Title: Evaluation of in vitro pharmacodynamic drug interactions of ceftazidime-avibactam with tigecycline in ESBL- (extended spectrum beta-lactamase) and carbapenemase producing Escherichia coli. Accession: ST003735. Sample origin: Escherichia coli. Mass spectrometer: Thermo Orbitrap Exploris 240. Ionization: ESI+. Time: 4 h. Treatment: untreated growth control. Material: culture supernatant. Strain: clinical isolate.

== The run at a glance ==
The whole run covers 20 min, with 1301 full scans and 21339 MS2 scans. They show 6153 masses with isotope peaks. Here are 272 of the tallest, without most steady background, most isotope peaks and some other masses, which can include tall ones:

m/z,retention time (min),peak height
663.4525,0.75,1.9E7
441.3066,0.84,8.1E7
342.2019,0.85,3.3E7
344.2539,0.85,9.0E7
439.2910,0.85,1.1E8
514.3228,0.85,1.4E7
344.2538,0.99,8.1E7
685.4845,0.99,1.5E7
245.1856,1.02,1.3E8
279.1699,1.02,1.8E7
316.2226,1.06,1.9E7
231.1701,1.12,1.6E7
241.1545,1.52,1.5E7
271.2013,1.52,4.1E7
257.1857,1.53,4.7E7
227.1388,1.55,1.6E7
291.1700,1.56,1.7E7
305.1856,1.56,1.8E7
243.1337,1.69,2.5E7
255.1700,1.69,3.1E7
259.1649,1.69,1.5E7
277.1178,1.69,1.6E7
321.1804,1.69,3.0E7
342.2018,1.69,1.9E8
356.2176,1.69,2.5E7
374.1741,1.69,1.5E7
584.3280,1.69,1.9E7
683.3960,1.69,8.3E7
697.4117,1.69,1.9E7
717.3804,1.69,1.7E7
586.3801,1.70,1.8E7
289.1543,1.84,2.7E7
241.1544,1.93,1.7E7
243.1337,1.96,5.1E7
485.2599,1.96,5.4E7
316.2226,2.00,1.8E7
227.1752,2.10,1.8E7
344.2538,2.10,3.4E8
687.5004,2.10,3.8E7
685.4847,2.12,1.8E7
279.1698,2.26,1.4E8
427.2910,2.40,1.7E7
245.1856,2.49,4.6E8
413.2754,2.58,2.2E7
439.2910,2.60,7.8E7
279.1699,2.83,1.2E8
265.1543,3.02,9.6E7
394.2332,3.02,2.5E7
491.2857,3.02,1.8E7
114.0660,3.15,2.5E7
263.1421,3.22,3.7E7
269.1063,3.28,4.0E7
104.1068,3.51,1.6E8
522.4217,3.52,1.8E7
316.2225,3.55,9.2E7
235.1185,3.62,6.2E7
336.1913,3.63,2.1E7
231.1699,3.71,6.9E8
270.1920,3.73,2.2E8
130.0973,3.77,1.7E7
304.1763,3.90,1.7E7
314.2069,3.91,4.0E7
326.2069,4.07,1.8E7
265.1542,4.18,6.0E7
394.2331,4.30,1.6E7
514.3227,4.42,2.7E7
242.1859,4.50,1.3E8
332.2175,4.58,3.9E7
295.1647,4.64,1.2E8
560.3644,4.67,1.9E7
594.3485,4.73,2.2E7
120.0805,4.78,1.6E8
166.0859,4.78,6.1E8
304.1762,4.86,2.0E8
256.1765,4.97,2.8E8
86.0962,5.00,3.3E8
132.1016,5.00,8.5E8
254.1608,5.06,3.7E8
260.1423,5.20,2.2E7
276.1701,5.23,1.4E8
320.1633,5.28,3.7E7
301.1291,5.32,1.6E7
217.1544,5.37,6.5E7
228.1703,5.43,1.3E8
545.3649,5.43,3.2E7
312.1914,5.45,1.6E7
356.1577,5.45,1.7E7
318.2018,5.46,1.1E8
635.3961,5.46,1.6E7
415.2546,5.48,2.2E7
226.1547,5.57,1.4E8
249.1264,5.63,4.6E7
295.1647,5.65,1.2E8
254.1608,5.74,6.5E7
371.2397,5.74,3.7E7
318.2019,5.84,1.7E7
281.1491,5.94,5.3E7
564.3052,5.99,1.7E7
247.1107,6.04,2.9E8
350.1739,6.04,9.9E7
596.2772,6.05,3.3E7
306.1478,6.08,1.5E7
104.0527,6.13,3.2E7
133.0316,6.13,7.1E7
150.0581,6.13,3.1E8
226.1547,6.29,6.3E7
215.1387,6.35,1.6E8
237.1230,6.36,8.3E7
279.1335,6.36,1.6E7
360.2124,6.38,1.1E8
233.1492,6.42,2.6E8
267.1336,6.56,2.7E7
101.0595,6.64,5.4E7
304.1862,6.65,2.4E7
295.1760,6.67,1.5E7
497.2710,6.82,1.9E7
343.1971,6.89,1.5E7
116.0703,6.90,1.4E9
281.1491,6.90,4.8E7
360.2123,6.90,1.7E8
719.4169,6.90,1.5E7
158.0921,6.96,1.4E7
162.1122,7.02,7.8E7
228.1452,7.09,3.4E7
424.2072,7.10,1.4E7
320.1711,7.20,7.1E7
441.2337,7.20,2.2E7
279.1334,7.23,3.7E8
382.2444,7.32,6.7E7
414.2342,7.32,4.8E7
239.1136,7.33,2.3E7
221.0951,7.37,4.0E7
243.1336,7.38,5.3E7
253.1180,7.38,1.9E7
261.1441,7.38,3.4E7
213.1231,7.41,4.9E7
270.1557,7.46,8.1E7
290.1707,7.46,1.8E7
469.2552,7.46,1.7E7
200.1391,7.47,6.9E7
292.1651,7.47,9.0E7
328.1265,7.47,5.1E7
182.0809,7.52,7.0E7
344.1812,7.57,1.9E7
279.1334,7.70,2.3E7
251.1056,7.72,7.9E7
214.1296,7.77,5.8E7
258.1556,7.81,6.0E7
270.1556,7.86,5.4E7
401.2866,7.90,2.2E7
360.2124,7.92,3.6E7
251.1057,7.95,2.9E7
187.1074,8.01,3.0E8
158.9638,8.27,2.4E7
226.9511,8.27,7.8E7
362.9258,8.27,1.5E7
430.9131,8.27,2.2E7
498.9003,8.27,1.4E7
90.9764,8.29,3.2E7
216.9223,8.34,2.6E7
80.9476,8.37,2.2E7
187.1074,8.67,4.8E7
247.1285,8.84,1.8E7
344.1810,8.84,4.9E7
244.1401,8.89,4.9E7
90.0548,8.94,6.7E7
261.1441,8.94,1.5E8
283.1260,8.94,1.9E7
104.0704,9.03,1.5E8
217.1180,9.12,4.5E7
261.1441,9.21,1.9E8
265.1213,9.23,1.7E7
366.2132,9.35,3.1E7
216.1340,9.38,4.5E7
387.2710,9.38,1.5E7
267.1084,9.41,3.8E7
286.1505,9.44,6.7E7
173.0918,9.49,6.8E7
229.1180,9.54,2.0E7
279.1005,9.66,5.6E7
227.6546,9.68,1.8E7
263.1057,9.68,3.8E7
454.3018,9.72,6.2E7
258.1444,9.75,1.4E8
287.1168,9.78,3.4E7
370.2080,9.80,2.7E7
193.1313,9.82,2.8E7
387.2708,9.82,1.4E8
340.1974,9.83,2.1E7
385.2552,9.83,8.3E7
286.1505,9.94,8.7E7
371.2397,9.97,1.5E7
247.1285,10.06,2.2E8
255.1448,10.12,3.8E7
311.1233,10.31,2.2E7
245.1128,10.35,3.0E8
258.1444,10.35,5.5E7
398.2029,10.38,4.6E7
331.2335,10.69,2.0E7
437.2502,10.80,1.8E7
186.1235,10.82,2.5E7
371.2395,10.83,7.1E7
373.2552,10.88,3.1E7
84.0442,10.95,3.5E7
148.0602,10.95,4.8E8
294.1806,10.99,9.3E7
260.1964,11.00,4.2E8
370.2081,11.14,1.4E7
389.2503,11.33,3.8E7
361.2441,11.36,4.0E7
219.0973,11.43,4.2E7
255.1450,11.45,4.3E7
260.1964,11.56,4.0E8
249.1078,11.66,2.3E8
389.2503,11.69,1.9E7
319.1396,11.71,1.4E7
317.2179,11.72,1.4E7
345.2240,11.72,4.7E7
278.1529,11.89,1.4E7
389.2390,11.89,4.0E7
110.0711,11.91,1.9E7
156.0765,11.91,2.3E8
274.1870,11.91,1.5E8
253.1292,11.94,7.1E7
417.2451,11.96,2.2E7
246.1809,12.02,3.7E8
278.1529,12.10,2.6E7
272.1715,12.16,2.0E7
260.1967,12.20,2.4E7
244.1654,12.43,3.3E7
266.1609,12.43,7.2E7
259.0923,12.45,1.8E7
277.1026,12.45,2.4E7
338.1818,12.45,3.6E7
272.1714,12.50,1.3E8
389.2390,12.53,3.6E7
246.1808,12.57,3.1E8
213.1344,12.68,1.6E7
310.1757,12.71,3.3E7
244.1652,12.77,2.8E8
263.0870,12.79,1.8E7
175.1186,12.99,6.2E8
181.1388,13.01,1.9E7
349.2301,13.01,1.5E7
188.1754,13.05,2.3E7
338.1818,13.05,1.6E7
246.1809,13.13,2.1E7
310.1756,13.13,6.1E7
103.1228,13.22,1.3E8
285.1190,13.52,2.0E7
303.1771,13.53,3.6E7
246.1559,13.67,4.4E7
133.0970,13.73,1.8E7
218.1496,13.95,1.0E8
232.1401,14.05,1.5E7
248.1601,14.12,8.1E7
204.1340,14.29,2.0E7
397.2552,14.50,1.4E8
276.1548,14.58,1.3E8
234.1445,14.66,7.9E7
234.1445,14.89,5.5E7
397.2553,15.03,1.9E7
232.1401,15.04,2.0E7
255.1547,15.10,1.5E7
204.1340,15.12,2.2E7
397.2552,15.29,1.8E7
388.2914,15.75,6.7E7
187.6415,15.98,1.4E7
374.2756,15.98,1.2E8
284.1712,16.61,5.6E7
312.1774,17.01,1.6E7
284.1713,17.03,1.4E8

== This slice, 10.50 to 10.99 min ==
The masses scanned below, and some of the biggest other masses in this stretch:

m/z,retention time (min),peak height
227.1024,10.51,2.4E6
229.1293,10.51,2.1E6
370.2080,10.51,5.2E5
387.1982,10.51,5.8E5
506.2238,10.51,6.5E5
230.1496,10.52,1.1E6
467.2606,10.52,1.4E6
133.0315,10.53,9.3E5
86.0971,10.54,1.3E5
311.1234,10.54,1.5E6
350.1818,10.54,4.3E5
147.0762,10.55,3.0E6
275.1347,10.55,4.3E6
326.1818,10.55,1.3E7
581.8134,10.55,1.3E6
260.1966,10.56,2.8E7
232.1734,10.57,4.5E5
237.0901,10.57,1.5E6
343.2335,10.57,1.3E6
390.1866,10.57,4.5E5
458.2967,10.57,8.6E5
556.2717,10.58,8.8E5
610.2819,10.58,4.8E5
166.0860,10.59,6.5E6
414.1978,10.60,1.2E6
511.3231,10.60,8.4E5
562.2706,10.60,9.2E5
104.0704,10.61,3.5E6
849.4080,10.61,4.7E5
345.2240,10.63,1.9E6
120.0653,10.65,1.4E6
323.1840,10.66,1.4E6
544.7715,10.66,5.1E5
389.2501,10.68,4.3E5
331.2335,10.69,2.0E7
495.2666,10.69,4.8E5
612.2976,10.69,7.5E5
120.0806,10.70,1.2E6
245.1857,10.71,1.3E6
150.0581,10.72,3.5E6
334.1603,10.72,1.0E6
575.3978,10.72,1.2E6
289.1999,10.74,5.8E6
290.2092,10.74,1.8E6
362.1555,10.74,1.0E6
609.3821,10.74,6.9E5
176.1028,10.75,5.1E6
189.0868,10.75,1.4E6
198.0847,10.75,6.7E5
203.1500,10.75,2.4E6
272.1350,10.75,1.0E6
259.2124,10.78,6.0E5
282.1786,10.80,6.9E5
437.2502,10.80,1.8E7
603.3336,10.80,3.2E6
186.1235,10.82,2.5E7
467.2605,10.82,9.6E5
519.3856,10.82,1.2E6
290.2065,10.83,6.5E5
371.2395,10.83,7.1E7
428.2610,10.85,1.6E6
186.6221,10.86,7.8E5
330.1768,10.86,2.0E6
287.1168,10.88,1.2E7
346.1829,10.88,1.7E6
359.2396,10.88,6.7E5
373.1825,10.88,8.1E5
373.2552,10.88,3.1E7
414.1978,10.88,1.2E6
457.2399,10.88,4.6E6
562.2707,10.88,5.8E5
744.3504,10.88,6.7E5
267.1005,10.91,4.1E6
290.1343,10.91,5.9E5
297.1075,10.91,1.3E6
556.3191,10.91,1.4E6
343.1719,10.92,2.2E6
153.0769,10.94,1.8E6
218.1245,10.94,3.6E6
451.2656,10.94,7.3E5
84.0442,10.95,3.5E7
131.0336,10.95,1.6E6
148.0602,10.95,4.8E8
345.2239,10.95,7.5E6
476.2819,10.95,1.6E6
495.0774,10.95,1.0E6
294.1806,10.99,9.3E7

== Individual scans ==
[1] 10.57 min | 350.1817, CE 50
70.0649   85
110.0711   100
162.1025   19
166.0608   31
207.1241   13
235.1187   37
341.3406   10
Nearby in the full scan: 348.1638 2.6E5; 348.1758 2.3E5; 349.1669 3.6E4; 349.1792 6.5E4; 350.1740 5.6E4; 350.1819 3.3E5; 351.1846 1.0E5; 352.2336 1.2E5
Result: Ion C16H24N5O4+, likely [M+H]+ of C16H23N5O4; structure open. Likely class: Polypeptides.
Assigned peaks: 70.0649 = C4H8N+; 110.0711 = C5H8N3+; 162.1025 = C9H12N3+; 166.0608 = C7H8N3O2+; 207.1241 = C10H15N4O+; 235.1187 = C11H15N4O2+
Ranked candidates for C16H23N5O4 [M+H]+: O=C(NC(Cc1cnc[nH]1)C(=O)N1CCCC1C(=O)O)C1CCCN1, p=46%; NC(Cc1cnc[nH]1)C(=O)N1CCCC1C(=O)N1CCCC1C(=O)O, p=22%; other, p=32%

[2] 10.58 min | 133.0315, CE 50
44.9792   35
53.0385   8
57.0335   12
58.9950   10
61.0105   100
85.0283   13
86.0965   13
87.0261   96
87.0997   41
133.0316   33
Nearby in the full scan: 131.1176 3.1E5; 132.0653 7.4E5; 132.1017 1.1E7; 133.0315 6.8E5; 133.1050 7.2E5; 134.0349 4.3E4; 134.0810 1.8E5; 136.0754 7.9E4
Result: Mass differences fit CH2O2 to 87.0261. Small ions: 85.0283 C4H5O2+, 57.0335 C3H5O+, 53.0385 C4H5+. The spectrum may be mixed.

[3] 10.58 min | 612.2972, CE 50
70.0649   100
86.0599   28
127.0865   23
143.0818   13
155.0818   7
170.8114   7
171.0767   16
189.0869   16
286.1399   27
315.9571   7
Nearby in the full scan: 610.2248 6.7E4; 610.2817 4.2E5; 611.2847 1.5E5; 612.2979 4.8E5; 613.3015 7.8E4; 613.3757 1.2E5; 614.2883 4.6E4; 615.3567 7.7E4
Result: Ion formula probably C26H42N7O10+.
Assigned peaks: 70.0649 = C4H8N+; 86.0599 = C4H8NO+; 127.0865 = C6H11N2O+; 143.0818 = C6H11N2O2+; 155.0818 = C7H11N2O2+; 171.0767 = C7H11N2O3+; 189.0869 = C7H13N2O4+

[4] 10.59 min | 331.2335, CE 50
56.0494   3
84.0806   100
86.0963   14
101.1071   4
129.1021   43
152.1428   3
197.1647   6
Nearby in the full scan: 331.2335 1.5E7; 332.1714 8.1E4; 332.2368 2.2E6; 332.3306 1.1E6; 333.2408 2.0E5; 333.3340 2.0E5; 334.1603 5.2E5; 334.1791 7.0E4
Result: Tentatively Lys-Ala-Leu, CC(C)CC(NC(=O)C(C)NC(=O)C(N)CCCCN)C(=O)O or a related isomer (C15H30N4O4, [M+H]+). Likely class: Polypeptides.
Assigned peaks: 84.0806 = C5H10N+; 86.0963 = C5H12N+; 101.1071 = C5H13N2+; 129.1021 = C6H13N2O+; 197.1647 = C11H21N2O+

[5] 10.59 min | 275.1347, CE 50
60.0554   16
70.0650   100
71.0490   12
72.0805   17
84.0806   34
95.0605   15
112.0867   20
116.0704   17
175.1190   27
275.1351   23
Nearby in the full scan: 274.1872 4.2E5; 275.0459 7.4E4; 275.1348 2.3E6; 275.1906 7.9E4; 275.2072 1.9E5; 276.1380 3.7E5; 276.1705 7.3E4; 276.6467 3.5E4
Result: Tentatively 5-carbamimidamido-2-(3-carboxypropanoylamino)pentanoic acid, NC(N)=NCCCC(NC(=O)CCC(=O)O)C(=O)O or a related isomer (C10H18N4O5, [M+H]+). Likely class: Carboxylic acids and derivatives.
Assigned peaks: 70.0650 = C4H8N+; 71.0490 = C4H7O+; 72.0805 = C4H10N+; 84.0806 = C5H10N+; 95.0605 = C5H7N2+; 112.0867 = C5H10N3+; 116.0704 = C5H10NO2+; 175.1190 = C6H15N4O2+; 275.1351 = C10H19N4O5+ precursor

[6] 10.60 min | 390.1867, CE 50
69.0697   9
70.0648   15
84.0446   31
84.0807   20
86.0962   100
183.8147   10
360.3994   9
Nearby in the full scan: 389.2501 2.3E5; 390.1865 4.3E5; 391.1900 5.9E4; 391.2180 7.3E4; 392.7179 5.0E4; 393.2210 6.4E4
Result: Ion C16H28N3O8+, likely [M+H]+ of C16H27N3O8; structure open.
Assigned peaks: 69.0697 = C5H9+; 70.0648 = C4H8N+; 84.0446 = C4H6NO+; 84.0807 = C5H10N+; 86.0962 = C5H12N+
Ranked candidates for C16H27N3O8 [M+H]+: Leu-Glu-Glu, CC(C)CC(N)C(=O)NC(CCC(=O)O)C(=O)NC(CCC(=O)O)C(=O)O, p=17%; Ile-Glu-Glu, CCC(C)C(N)C(=O)NC(CCC(=O)O)C(=O)NC(CCC(=O)O)C(=O)O, p=8%; other, p=75%

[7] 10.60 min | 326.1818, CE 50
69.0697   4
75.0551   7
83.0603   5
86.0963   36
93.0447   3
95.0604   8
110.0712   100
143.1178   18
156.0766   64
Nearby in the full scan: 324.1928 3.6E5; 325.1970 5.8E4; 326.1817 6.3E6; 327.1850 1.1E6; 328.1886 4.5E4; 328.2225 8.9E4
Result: Tentatively CCC(C)C(NC(=O)CN)C(=O)NC(Cc1cnc[nH]1)C(=O)O or a related isomer (C14H23N5O4, [M+H]+). Likely class: Polypeptides.
Assigned peaks: 69.0697 = C5H9+; 75.0551 = C2H7N2O+; 83.0603 = C4H7N2+; 86.0963 = C5H12N+; 95.0604 = C5H7N2+; 110.0712 = C5H8N3+; 143.1178 = C7H15N2O+; 156.0766 = C6H10N3O2+
Ranked candidates for C14H23N5O4 [M+H]+: CCC(C)C(NC(=O)CN)C(=O)NC(Cc1cnc[nH]1)C(=O)O, p=38%; CC(C)CC(NC(=O)CN)C(=O)NC(Cc1cnc[nH]1)C(=O)O, p=5%; other, p=57%

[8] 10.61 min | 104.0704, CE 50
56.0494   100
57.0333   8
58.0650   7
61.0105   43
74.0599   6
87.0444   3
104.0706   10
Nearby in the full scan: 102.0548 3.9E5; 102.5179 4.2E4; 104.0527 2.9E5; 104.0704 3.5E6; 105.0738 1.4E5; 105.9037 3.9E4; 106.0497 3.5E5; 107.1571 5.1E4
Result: Ion C4H10NO2+, likely [M+H]+ of C4H9NO2; structure open.
Assigned peaks: 56.0494 = C3H6N+ loss of CH4O2; 57.0333 = C3H5O+ loss of CH5NO; 58.0650 = C3H8N+ loss of CH2O2; 74.0599 = C3H8NO+ loss of CH2O; 104.0706 = C4H10NO2+ precursor
Ranked candidates for C4H9NO2 [M+H]+: (3-aminooxetan-3-yl)methanol, NC1(CO)COC1, p=11%; other, p=89%

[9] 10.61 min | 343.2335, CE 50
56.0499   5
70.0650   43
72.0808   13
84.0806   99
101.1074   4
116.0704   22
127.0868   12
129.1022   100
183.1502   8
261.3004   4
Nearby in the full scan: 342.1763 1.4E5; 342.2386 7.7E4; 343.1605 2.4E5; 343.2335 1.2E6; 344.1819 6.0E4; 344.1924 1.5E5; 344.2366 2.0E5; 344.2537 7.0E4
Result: Tentatively Lys-Val-Pro, CC(C)C(NC(=O)C(N)CCCCN)C(=O)N1CCCC1C(=O)O or a related isomer (C16H30N4O4, [M+H]+). Likely class: Carboxylic acids and derivatives.
Assigned peaks: 56.0499 = C3H6N+; 70.0650 = C4H8N+; 72.0808 = C4H10N+; 84.0806 = C5H10N+; 101.1074 = C5H13N2+; 116.0704 = C5H10NO2+; 127.0868 = C6H11N2O+; 129.1022 = C6H13N2O+
Ranked candidates for C16H30N4O4 [M+H]+: Lys-Val-Pro, CC(C)C(NC(=O)C(N)CCCCN)C(=O)N1CCCC1C(=O)O, p=38%; Val-Lys-Pro, CC(C)C(N)C(=O)NC(CCCCN)C(=O)N1CCCC1C(=O)O, p=3%; other, p=59%

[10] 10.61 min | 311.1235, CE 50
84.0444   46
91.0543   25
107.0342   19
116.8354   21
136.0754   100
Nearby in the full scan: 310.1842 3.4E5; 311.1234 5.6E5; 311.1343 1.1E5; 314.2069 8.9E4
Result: Tentatively tyrosylglutamic acid, NC(Cc1ccc(O)cc1)C(=O)NC(CCC(=O)O)C(=O)O or a related isomer (C14H18N2O6, [M+H]+). Likely class: Carboxylic acids and derivatives.
Assigned peaks: 84.0444 = C4H6NO+; 91.0543 = C7H7+; 107.0342 = C3H7O4+; 136.0754 = C8H10NO+
Ranked candidates for C14H18N2O6 [M+H]+: tyrosylglutamic acid, NC(Cc1ccc(O)cc1)C(=O)NC(CCC(=O)O)C(=O)O, p=23%; Glutamyltyrosine, NC(CCC(=O)NC(Cc1ccc(O)cc1)C(=O)O)C(=O)O, p=5%; alpha-Glutamyl-Tyrosine, NC(CCC(=O)O)C(=O)NC(Cc1ccc(O)cc1)C(=O)O, p=4%; other, p=68%

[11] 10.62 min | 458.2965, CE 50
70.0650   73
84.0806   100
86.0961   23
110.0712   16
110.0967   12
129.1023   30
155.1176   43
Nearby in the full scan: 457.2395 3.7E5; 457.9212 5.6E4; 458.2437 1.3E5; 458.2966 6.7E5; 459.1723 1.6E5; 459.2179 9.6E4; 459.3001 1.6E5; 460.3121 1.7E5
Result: Ion formula probably C21H40N5O6+.
Assigned peaks: 70.0650 = C4H8N+; 84.0806 = C5H10N+; 86.0961 = C5H12N+; 110.0712 = C5H8N3+; 110.0967 = C7H12N+; 129.1023 = C6H13N2O+; 155.1176 = C8H15N2O+

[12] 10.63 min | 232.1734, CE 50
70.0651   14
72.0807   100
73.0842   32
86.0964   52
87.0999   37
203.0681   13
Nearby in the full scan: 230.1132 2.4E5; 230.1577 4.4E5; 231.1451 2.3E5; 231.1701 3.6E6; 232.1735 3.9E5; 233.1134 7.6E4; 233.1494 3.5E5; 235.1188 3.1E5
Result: Tentatively ValylIsoleucine, CCC(C)C(NC(=O)C(N)C(C)C)C(=O)O or a related isomer (C11H22N2O3, [M+H]+). Likely class: Carboxylic acids and derivatives. What was isolated is the M+1 isotope of that ion.

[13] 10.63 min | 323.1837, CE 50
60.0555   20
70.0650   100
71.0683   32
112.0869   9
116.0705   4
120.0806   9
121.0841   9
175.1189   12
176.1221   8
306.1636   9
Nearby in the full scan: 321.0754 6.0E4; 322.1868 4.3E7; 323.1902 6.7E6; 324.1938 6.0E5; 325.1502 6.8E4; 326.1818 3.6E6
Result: Small ions: 120.0806 C8H10N+, 112.0869 C5H10N3+, 70.0650 C4H8N+. Possible markers: 70.0650 (proline immonium). The spectrum may be mixed.

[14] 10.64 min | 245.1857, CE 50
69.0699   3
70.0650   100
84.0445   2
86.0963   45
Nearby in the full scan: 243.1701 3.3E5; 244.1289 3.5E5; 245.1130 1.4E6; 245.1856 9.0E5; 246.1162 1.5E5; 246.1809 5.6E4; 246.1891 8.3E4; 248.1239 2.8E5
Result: Ion C12H25N2O3+, likely [M+H]+ of C12H24N2O3; structure open. Likely class: Carboxylic acids and derivatives. This scan alone may not settle the call. The spectrum may be mixed.
Assigned peaks: 70.0650 = C4H8N+; 86.0963 = C5H12N+

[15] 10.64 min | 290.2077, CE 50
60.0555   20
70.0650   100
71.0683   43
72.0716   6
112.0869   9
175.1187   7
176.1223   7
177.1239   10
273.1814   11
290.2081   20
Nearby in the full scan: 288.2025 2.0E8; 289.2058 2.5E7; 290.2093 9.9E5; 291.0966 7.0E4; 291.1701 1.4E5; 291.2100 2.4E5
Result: Mass differences fit NH3 to 273.1814. Small ions: 112.0869 C5H10N3+, 70.0650 C4H8N+. Possible markers: 70.0650 (proline immonium).

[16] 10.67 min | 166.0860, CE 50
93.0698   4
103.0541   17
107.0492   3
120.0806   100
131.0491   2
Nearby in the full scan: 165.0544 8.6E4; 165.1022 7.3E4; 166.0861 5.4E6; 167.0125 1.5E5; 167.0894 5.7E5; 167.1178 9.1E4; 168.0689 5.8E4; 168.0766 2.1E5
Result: Neutral formula C9H11NO2 ([M+H]+); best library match Phenylalanine, SMILES C(=O)(O)C(N)Cc1ccccc1. Class: Carboxylic acids and derivatives.
Assigned peaks: 93.0698 = C7H9+ loss of C2H3NO2; 103.0541 = C8H7+ loss of CH5NO2; 107.0492 = C7H7O+ loss of C2H5NO; 120.0806 = C8H10N+ loss of CH2O2; 131.0491 = C9H7O+ loss of H2O + NH3

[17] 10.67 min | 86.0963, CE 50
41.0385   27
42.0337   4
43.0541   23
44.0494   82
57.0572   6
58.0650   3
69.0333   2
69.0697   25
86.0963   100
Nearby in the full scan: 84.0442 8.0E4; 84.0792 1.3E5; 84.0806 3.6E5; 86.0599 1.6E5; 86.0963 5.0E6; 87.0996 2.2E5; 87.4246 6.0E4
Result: Comes out with scan 7, whose fragments include this mass, so it may be a piece formed before the scan. Going by this scan only: Composition C5H12N+; not identified further. May be an in-source fragment.
Assigned peaks: 41.0385 = C3H5+ loss of C2H7N; 42.0337 = C2H4N+ loss of C3H8; 43.0541 = C3H7+ loss of C2H5N; 44.0494 = C2H6N+ loss of C3H6; 69.0697 = C5H9+ loss of NH3; 86.0963 = C5H12N+ precursor

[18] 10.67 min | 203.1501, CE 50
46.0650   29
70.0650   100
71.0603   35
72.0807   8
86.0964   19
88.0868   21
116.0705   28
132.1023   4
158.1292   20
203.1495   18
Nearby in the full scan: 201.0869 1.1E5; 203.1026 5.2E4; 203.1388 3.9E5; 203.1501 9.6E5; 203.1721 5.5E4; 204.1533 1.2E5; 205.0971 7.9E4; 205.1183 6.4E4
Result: Ion C8H19N4O2+, likely [M+H]+ of C8H18N4O2; structure open. Likely class: Carboxylic acids and derivatives.
Assigned peaks: 46.0650 = C2H8N+; 70.0650 = C4H8N+; 71.0603 = C3H7N2+; 72.0807 = C4H10N+; 86.0964 = C5H12N+; 88.0868 = C3H10N3+; 116.0705 = C5H10NO2+ loss of C3H9N3; 132.1023 = C6H14NO2+ loss of C2H5N3; 158.1292 = C7H16N3O+ loss of CH3NO; 203.1495 = C8H19N4O2+ precursor

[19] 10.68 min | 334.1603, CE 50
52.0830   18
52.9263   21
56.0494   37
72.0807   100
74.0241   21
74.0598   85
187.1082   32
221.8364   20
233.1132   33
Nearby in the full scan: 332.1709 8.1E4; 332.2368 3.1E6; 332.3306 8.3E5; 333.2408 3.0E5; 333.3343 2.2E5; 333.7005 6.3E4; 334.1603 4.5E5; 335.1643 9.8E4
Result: Ion C13H24N3O7+, likely [M+H]+ of C13H23N3O7; structure open. Likely class: Carboxylic acids and derivatives.
Assigned peaks: 56.0494 = C3H6N+; 72.0807 = C4H10N+; 74.0241 = C2H4NO2+; 74.0598 = C3H8NO+; 187.1082 = C8H15N2O3+; 233.1132 = C9H17N2O5+
Ranked candidates for C13H23N3O7 [M+H]+: Thr-Asp-Val, CC(C)C(NC(=O)C(CC(=O)O)NC(=O)C(N)C(C)O)C(=O)O, p=41%; Thr-Val-Asp, CC(C)C(NC(=O)C(N)C(C)O)C(=O)NC(CC(=O)O)C(=O)O, p=6%; other, p=53%

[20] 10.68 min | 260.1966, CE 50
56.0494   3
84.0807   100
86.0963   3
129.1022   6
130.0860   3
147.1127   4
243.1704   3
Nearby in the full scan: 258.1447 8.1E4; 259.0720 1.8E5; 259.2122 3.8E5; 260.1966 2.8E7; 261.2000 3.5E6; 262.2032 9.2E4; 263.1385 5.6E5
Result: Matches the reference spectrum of H-Lys-Leu-OH. Formula C12H25N3O3, ion [M+H]+, structure C(CC(C)C)(NC(=O)C(N)CCCCN)C(=O)O. No standard was run, so an isomer is possible. Compound class: Organic acids and derivatives / Carboxylic acids and derivatives.
Assigned peaks: 56.0494 = C3H6N+; 84.0807 = C5H10N+; 86.0963 = C5H12N+; 129.1022 = C6H13N2O+; 130.0860 = C6H12NO2+; 147.1127 = C6H15N2O2+; 243.1704 = C12H23N2O3+ loss of NH3

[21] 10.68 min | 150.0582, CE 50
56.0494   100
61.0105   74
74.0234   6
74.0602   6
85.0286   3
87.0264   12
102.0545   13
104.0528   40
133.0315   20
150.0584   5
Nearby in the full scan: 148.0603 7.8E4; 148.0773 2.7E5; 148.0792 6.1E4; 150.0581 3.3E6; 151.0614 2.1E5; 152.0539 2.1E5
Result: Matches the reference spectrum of Methionine. Formula C5H11NO2S, ion [M+H]+, structure CSCCC(N)C(=O)O. Belongs to Organic acids and derivatives / Carboxylic acids and derivatives.
Assigned peaks: 56.0494 = C3H6N+ loss of C2H6O2S; 61.0105 = C2H5S+ loss of C3H7NO2; 74.0234 = C2H4NO2+ loss of C3H8S; 74.0602 = C3H8NO+ loss of C2H4OS; 85.0286 = C4H5O2+; 87.0264 = C4H7S+ loss of CH5NO2; 102.0545 = C4H8NO2+ loss of CH4S; 104.0528 = C4H10NS+ loss of CH2O2; 133.0315 = C5H9O2S+ loss of NH3; 150.0584 = C5H12NO2S+ precursor

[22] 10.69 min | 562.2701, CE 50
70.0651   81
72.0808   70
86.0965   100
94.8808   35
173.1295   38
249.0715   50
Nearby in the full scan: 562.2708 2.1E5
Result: Composition C23H40N5O11+; not identified further.
Assigned peaks: 70.0651 = C4H8N+; 72.0808 = C4H10N+; 86.0965 = C5H12N+; 249.0715 = C8H13N2O7+

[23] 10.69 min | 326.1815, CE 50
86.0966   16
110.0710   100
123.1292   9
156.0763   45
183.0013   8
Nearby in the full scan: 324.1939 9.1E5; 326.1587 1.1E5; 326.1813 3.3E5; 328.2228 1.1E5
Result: Ion C14H24N5O4+, likely [M+H]+ of C14H23N5O4; structure open. Likely class: Polypeptides.
Assigned peaks: 86.0966 = C5H12N+; 110.0710 = C5H8N3+; 156.0763 = C6H10N3O2+

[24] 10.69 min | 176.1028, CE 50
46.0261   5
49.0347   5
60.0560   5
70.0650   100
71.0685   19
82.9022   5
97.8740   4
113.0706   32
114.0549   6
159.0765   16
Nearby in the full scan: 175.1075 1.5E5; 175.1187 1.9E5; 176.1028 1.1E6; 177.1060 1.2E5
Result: Best structure, with high confidence: Citrulline, NC(=O)NCCCC(N)C(=O)O (C6H13N3O3, [M+H]+). Likely class: Carboxylic acids and derivatives.
Assigned peaks: 70.0650 = C4H8N+; 113.0706 = C5H9N2O+ loss of CH5NO2; 114.0549 = C5H8NO2+ loss of CH6N2O; 159.0765 = C6H11N2O3+ loss of NH3
Ranked candidates for C6H13N3O3 [M+H]+: Citrulline, NC(=O)NCCCC(N)C(=O)O, p=92%; other, p=8%

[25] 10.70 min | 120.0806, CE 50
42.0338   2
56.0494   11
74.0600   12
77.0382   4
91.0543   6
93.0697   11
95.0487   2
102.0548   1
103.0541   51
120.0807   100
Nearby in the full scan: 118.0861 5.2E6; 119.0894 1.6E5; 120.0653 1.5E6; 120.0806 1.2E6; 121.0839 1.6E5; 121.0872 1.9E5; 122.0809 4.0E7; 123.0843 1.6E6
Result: Composition C8H10N+; not identified further. May be an in-source fragment.
Assigned peaks: 56.0494 = C3H6N+ loss of C5H4; 77.0382 = C6H5+ loss of C2H5N; 91.0543 = C7H7+ loss of CH3N; 93.0697 = C7H9+ loss of HCN; 103.0541 = C8H7+ loss of NH3; 120.0807 = C8H10N+ precursor

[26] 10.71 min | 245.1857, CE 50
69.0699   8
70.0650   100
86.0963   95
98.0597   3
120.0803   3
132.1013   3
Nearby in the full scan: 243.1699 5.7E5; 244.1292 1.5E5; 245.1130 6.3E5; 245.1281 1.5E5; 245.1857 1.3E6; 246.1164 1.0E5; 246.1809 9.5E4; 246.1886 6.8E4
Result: Tentatively H-Leu-Ile-OH, CCC(C)C(NC(=O)C(N)CC(C)C)C(=O)O or a related isomer (C12H24N2O3, [M+H]+). Likely class: Carboxylic acids and derivatives.
Assigned peaks: 69.0699 = C5H9+; 70.0650 = C4H8N+; 86.0963 = C5H12N+

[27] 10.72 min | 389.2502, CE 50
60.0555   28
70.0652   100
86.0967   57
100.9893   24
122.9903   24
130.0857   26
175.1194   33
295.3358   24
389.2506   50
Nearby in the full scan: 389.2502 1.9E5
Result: Ion C16H33N6O5+, likely [M+H]+ of C16H32N6O5; structure open. Likely class: Polypeptides. This scan alone may not settle the call.
Assigned peaks: 70.0652 = C4H8N+; 86.0967 = C5H12N+; 130.0857 = C6H12NO2+; 175.1194 = C6H15N4O2+; 389.2506 = C16H33N6O5+ precursor

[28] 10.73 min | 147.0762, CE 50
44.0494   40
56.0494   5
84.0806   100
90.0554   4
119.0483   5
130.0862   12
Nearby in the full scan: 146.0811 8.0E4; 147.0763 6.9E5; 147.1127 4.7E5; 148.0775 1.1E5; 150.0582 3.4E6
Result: Composition C5H11N2O3+; not identified further.

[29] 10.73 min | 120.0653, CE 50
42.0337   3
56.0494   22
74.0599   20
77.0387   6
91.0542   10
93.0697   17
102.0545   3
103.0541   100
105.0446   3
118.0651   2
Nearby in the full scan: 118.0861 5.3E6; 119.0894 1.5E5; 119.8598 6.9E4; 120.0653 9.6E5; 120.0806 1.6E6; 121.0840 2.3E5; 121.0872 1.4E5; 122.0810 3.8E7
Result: Composition C4H10NO3+; not identified further. The spectrum may be mixed.

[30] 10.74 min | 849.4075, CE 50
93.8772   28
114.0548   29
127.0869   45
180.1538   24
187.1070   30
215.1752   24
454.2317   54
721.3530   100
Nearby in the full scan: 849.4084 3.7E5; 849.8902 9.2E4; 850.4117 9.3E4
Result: Small ions: 127.0869 C6H11N2O+, 114.0548 C5H8NO2+.

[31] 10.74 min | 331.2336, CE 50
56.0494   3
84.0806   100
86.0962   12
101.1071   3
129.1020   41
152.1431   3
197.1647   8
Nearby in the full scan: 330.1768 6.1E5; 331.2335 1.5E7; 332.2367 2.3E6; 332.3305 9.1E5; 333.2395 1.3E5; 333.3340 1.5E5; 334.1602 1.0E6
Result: Tentatively Lys-Ala-Leu, CC(C)CC(NC(=O)C(C)NC(=O)C(N)CCCCN)C(=O)O or a related isomer (C15H30N4O4, [M+H]+). Likely class: Polypeptides.
Assigned peaks: 84.0806 = C5H10N+; 86.0962 = C5H12N+; 129.1020 = C6H13N2O+; 197.1647 = C11H21N2O+

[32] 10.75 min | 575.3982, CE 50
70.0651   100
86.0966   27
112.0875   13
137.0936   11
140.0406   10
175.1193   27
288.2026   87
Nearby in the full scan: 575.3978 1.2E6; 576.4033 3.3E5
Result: Ion formula probably C24H51N10O6+.
Assigned peaks: 70.0651 = C4H8N+; 86.0966 = C5H12N+; 112.0875 = C5H10N3+; 175.1193 = C6H15N4O2+; 288.2026 = C12H26N5O3+

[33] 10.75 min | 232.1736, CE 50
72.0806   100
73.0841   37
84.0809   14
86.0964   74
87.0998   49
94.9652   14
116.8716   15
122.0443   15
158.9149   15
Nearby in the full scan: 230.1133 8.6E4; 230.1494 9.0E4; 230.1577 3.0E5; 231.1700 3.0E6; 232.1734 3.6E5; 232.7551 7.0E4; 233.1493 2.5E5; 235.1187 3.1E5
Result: Tentatively ValylIsoleucine, CCC(C)C(NC(=O)C(N)C(C)C)C(=O)O or a related isomer (C11H22N2O3, [M+H]+). Likely class: Carboxylic acids and derivatives. What was isolated is the M+1 isotope of that ion.

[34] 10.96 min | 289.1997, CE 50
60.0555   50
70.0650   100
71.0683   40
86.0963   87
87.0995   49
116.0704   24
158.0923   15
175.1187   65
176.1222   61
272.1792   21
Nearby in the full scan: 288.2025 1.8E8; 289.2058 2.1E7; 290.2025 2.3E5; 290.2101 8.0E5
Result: Small ions: 158.0923 C6H12N3O2+, 86.0963 C5H12N+, 70.0650 C4H8N+. Possible markers: 86.0963 (leucine or isoleucine immonium), 70.0650 (proline immonium). The spectrum may be mixed.

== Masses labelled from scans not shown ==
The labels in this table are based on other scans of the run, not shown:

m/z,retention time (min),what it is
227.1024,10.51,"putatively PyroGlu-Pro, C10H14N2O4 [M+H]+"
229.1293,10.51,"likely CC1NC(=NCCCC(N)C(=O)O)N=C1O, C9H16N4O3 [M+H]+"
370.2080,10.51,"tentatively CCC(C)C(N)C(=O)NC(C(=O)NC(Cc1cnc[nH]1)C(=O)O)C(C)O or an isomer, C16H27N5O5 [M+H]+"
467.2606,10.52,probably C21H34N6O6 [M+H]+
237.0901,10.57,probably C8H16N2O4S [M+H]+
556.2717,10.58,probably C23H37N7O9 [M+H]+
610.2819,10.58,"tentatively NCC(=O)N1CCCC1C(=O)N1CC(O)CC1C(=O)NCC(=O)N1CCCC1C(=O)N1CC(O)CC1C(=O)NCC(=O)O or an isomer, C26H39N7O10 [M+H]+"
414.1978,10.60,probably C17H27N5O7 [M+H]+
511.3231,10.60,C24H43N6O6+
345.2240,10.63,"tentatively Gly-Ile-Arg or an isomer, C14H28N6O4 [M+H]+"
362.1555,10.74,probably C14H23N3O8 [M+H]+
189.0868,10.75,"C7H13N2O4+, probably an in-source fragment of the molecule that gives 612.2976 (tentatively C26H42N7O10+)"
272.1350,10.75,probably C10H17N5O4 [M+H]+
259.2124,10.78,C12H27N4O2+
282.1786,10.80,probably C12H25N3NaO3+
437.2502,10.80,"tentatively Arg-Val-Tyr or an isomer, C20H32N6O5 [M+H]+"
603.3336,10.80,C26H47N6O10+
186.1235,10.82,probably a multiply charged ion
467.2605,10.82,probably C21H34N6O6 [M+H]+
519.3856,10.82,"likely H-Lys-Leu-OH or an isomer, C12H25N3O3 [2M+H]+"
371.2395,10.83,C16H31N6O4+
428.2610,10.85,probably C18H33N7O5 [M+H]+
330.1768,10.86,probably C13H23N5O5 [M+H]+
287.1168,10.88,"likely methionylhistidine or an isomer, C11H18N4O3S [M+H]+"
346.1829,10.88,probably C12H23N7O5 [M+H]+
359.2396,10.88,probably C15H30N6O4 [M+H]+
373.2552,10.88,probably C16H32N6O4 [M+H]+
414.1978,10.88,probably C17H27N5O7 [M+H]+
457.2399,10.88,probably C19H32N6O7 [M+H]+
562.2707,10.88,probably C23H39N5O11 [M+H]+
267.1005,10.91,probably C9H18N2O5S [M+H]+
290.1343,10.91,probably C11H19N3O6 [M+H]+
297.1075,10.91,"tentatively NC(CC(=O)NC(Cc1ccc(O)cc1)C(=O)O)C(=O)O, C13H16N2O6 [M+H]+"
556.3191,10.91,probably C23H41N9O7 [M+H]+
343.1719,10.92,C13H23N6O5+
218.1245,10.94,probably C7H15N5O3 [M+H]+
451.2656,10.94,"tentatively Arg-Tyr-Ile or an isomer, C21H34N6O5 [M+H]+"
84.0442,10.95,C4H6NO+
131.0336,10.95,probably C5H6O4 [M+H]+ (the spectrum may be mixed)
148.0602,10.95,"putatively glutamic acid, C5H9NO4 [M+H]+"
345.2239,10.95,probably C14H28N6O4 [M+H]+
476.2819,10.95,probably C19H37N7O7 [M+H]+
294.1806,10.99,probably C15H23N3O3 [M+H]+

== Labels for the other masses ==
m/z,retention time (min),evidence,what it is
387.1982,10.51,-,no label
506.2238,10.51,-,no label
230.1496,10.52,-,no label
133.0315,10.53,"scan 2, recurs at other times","no label (perhaps background, or a peak's tail)"
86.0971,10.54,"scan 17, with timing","C5H12N+, probably an in-source fragment of the molecule that gives 326.1818 (tentatively CCC(C)C(NC(=O)CN)C(=O)NC(Cc1cnc[nH]1)C(=O)O or an isomer)"
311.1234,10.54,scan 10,"tentatively tyrosylglutamic acid or an isomer, C14H18N2O6 [M+H]+"
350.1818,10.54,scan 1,probably C16H23N5O4 [M+H]+
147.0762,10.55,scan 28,probably C5H11N2O3+
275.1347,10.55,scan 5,"tentatively 5-carbamimidamido-2-(3-carboxypropanoylamino)pentanoic acid or an isomer, C10H18N4O5 [M+H]+"
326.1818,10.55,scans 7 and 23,"tentatively CCC(C)C(NC(=O)CN)C(=O)NC(Cc1cnc[nH]1)C(=O)O or an isomer, C14H23N5O4 [M+H]+"
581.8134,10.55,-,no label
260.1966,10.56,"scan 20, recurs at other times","putatively H-Lys-Leu-OH or an isomer, C12H25N3O3 [M+H]+ (perhaps background, or a peak's tail)"
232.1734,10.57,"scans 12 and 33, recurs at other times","perhaps an isotope peak of C11H23N2O3+ (perhaps background, or a peak's tail)"
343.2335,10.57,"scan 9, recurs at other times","tentatively Lys-Val-Pro or an isomer, C16H30N4O4 [M+H]+ (perhaps background, or a peak's tail)"
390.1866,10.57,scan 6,probably C16H27N3O8 [M+H]+
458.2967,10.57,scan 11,tentatively C21H40N5O6+
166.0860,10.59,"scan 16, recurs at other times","putatively Phenylalanine, C9H11NO2 [M+H]+ (perhaps background, or a peak's tail)"
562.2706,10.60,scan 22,C23H40N5O11+
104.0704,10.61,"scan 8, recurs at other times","probably C4H9NO2 [M+H]+ (perhaps background, or a peak's tail)"
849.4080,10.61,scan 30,no label
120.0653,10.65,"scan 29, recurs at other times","probably C4H10NO3+ (the spectrum may be mixed) (perhaps background, or a peak's tail)"
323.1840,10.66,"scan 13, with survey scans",probably an isotope peak of 322.1868
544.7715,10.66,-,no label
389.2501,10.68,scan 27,probably C16H32N6O5 [M+H]+
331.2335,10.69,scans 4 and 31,"tentatively Lys-Ala-Leu or an isomer, C15H30N4O4 [M+H]+"
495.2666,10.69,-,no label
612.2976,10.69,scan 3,tentatively C26H42N7O10+
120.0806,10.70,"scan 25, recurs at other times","C8H10N+ (perhaps background, or a peak's tail)"
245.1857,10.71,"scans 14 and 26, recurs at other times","tentatively H-Leu-Ile-OH or an isomer, C12H24N2O3 [M+H]+ (perhaps background, or a peak's tail)"
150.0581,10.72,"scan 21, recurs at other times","putatively Methionine, C5H11NO2S [M+H]+ (perhaps background, or a peak's tail)"
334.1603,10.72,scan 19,probably C13H23N3O7 [M+H]+
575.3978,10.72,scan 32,tentatively C24H51N10O6+
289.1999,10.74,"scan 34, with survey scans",probably an isotope peak of 288.2025
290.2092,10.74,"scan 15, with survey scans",probably an isotope peak of 288.2025
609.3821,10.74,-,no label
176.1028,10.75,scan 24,"Citrulline, C6H13N3O3 [M+H]+"
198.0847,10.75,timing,probably [M+Na]+ of the molecule that gives 176.1028 (Citrulline)
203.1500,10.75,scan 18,probably C8H18N4O2 [M+H]+
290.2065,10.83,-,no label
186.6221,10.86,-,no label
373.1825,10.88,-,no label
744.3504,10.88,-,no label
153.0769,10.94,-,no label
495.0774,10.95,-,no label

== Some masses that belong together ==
- At 10.55 min, 2 masses probably come from one molecule, tentatively CCC(C)C(NC(=O)CN)C(=O)NC(Cc1cnc[nH]1)C(=O)O or an isomer (C14H23N5O4): 326.1818 [M+H]+ and 86.0971 fragment.
- At 10.75 min, 2 masses probably come from one molecule, Citrulline (C6H13N3O3): 176.1028 [M+H]+ and 198.0847 [M+Na]+.